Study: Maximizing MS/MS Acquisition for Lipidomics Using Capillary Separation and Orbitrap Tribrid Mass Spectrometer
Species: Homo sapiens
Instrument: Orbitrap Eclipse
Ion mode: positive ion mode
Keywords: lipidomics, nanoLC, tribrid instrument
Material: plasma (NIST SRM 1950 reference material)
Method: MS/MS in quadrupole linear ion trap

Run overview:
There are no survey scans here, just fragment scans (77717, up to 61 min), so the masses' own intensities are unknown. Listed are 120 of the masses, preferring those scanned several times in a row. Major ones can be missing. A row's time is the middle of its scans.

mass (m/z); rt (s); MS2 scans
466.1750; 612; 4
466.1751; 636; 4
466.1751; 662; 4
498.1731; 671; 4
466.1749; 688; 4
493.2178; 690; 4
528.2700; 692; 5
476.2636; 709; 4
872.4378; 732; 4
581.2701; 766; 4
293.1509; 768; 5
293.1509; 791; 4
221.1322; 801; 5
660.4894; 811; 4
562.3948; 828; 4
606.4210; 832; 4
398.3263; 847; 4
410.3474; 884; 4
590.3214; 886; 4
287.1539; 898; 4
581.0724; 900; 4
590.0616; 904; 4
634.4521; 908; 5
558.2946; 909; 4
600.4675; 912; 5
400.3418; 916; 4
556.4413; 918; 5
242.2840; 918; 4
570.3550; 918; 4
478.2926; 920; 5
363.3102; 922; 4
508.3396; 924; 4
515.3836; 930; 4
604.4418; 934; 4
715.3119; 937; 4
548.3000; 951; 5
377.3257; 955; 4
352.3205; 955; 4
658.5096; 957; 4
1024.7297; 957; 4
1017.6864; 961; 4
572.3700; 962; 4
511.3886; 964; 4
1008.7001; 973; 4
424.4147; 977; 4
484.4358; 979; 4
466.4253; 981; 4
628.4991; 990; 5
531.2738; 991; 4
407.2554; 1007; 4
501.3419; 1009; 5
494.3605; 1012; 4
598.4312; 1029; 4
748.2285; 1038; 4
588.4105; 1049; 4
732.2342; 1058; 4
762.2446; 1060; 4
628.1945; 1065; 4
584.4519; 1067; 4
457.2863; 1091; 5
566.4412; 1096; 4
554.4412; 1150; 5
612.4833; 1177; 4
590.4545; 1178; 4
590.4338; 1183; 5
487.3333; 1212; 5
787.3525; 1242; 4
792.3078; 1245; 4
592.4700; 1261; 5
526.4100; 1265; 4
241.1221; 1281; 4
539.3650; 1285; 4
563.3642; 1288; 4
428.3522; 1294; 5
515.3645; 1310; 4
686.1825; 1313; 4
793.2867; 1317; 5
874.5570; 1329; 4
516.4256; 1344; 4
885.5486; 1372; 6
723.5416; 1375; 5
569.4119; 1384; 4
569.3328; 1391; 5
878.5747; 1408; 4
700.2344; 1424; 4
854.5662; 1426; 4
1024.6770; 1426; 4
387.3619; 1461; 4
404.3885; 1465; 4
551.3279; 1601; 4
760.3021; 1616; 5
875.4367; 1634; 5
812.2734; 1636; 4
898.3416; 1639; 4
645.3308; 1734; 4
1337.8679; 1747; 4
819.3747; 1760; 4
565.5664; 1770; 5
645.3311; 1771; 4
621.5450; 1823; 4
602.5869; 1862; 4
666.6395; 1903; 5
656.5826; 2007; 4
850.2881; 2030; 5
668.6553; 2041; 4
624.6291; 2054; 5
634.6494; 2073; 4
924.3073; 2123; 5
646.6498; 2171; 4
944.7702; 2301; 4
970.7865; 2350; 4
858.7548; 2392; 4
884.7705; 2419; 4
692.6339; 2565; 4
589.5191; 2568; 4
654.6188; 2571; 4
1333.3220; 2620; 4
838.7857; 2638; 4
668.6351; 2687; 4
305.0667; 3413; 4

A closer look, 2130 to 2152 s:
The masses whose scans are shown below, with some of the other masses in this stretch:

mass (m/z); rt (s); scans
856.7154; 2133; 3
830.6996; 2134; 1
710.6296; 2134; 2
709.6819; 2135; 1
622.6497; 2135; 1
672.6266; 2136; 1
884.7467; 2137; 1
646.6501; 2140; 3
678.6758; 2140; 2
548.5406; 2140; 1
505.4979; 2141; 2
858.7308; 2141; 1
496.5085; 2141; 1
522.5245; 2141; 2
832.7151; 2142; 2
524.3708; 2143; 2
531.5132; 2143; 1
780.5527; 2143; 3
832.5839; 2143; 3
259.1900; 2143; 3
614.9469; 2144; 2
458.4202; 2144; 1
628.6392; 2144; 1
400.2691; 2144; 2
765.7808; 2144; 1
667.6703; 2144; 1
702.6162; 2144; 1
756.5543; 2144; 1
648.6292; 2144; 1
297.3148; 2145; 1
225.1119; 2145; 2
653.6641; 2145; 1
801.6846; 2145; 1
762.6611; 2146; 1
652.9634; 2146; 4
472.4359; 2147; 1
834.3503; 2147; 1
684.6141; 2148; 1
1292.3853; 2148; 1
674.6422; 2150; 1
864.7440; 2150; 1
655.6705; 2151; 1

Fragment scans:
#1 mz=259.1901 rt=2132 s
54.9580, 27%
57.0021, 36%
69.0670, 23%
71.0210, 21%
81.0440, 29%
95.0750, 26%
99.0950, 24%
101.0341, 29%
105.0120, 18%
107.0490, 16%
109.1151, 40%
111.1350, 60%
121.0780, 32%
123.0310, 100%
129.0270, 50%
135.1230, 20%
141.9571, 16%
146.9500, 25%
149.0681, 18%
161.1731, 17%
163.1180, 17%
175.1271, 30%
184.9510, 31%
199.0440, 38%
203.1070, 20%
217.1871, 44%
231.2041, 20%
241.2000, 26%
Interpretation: Not annotated.

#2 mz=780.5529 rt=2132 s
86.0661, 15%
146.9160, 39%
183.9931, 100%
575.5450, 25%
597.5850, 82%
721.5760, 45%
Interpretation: Best ion formula, uncertain: C44H79NO8P+.

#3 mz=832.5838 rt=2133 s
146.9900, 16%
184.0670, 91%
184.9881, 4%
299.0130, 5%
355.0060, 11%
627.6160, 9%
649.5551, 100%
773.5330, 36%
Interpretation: Probably PC 40:7, C48H82NO8P, as [M+H]+. (p = 0.74).
Peak assignments: 649.5551: C44H73O3+; 773.5330: C45H76NO7P+•

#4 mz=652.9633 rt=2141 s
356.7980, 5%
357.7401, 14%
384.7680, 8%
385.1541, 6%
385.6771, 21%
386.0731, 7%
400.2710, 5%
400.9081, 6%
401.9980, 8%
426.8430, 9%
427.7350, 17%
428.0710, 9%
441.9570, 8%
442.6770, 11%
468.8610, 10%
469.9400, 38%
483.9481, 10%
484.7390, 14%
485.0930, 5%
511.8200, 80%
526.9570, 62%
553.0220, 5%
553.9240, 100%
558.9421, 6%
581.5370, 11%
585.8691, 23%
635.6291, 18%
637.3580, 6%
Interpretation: Likely inorganic or metal-containing ion. (p = 0.65)

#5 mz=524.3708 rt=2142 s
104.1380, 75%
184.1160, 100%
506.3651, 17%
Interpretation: Ion formula C26H55NO7P+; adduct and structure open. A better scan would help confirm this. Some main peaks are unassigned, so the spectrum may be mixed.

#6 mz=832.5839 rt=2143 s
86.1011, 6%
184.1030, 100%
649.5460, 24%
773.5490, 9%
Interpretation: Ion formula C48H83NO8P+; adduct and structure open. A better scan would help confirm this. Some main peaks are unassigned, so the spectrum may be mixed.

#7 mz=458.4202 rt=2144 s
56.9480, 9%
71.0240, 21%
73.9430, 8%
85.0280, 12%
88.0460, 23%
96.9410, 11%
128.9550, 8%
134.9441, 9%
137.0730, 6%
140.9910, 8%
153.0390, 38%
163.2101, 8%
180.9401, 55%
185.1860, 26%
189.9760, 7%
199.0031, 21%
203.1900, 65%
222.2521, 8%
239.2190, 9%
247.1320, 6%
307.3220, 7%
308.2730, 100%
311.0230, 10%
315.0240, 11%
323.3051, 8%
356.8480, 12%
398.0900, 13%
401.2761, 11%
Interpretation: Best ion formula, uncertain: C27H56NO4+. Some main peaks are unassigned, so the spectrum may be mixed.

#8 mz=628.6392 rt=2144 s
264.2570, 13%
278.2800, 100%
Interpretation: Best ion formula, uncertain: C43H82NO+. Another ion of the same compound would help confirm this. Some main peaks are unassigned, so the spectrum may be mixed.

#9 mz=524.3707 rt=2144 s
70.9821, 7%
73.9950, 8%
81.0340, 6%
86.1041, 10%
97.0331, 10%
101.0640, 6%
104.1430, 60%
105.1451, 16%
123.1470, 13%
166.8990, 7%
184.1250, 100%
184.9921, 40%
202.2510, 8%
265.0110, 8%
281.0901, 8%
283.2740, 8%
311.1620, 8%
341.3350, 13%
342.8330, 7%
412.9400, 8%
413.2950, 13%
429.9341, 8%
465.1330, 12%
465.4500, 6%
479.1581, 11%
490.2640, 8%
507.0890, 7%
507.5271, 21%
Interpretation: Best ion formula, uncertain: C26H55NO7P+. Some main peaks are unassigned, so the spectrum may be mixed.

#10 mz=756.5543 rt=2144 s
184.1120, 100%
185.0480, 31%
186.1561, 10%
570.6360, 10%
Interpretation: Ion C42H79NO8P+, likely [M+H]+ of C42H78NO8P; structure open. A better scan would help confirm this. (p = 0.70).
Peak assignments: 184.1120: C13H14N+

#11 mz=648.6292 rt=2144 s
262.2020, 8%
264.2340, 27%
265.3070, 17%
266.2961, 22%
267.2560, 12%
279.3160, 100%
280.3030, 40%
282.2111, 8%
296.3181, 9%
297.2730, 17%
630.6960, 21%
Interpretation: Best ion formula, uncertain: C42H82NO3+. Some main peaks are unassigned, so the spectrum may be mixed.

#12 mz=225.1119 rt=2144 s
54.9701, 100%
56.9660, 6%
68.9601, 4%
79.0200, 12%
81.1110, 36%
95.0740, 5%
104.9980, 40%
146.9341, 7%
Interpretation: Ion formula C12H17O4+; adduct and structure open. A better scan would help confirm this.

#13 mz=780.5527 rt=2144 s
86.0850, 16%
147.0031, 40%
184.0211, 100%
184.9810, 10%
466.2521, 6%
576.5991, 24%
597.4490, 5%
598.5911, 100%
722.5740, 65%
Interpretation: Best ion formula, uncertain: C44H79NO8P+.

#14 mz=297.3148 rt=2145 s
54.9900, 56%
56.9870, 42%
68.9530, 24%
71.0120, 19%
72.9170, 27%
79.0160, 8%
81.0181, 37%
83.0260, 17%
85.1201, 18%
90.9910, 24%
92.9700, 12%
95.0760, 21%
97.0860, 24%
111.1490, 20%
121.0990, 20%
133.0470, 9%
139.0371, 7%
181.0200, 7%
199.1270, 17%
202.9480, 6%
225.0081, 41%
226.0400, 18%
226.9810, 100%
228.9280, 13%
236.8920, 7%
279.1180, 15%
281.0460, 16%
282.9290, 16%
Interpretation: Unknown.

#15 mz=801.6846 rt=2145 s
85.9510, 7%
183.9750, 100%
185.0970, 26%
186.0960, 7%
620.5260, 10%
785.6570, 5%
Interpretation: Best ion formula, uncertain: C46H94N2O6P+.

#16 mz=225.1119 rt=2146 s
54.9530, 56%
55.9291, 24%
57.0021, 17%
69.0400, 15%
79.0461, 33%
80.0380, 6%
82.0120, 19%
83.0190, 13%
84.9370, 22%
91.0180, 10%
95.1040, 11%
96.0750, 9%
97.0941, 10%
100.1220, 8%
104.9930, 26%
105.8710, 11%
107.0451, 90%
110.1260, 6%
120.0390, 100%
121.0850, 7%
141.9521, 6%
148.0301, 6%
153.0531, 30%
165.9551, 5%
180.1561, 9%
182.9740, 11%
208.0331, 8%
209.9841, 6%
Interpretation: Ion formula C12H17O4+; adduct and structure open. A better scan would help confirm this. Some main peaks are unassigned, so the spectrum may be mixed.

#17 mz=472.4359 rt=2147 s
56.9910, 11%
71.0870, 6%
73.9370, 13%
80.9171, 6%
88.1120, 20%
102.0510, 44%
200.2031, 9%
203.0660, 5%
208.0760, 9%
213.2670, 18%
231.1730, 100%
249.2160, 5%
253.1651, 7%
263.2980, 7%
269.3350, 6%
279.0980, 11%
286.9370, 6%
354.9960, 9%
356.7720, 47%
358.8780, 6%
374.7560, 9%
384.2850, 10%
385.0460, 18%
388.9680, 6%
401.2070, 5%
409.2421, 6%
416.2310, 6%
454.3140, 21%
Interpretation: Best ion formula, uncertain: C28H58NO4+.

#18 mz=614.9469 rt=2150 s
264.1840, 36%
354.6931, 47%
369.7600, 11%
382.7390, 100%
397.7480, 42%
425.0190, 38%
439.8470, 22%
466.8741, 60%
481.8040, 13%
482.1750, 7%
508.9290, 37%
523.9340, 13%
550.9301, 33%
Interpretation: Likely inorganic or metal-containing ion. (p = 0.65)

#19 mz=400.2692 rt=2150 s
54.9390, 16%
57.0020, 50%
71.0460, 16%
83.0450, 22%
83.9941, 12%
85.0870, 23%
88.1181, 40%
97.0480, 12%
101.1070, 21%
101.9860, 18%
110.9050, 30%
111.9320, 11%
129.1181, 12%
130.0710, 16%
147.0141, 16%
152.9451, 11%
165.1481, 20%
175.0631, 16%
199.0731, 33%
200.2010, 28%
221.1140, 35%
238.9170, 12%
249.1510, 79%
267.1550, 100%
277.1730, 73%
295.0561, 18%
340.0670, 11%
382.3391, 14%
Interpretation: Best ion formula, uncertain: C21H38NO6+. Some main peaks are unassigned, so the spectrum may be mixed.

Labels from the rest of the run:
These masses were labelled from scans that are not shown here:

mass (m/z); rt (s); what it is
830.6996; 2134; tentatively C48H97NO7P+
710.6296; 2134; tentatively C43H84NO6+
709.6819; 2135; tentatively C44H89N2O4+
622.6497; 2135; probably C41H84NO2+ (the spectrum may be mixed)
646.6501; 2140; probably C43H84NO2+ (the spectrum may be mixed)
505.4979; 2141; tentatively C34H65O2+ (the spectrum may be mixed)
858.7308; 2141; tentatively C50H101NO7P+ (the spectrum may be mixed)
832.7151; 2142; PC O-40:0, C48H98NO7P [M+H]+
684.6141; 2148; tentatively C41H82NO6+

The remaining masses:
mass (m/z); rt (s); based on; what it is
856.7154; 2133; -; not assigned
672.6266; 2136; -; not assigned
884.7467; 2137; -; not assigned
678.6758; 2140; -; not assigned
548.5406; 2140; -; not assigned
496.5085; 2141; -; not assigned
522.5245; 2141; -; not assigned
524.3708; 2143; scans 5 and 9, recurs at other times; probably C26H55NO7P+ (the spectrum may be mixed) (perhaps background, or a peak's tail)
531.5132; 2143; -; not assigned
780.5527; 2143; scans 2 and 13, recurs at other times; tentatively C44H79NO8P+ (perhaps background, or a peak's tail)
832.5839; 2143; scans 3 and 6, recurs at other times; likely PC 40:7, C48H82NO8P [M+H]+ (perhaps background, or a peak's tail)
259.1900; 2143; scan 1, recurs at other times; not assigned (perhaps background, or a peak's tail)
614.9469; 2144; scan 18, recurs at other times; probably an inorganic or metal-containing ion (perhaps background, or a peak's tail)
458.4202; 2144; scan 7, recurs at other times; tentatively C27H56NO4+ (the spectrum may be mixed) (perhaps background, or a peak's tail)
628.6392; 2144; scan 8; tentatively C43H82NO+ (the spectrum may be mixed)
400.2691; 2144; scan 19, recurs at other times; tentatively C21H38NO6+ (the spectrum may be mixed) (perhaps background, or a peak's tail)
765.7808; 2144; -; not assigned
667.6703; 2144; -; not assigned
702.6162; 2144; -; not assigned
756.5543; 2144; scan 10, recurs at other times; probably C42H78NO8P [M+H]+ (perhaps background, or a peak's tail)
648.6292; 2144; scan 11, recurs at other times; tentatively C42H82NO3+ (the spectrum may be mixed) (perhaps background, or a peak's tail)
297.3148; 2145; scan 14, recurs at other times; not assigned (perhaps background, or a peak's tail)
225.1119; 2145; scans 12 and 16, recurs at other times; probably C12H17O4+ (perhaps background, or a peak's tail)
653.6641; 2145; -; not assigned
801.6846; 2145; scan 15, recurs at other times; tentatively C46H94N2O6P+ (perhaps background, or a peak's tail)
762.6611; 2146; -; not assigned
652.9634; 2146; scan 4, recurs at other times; probably an inorganic or metal-containing ion (perhaps background, or a peak's tail)
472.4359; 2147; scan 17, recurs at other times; tentatively C28H58NO4+ (perhaps background, or a peak's tail)
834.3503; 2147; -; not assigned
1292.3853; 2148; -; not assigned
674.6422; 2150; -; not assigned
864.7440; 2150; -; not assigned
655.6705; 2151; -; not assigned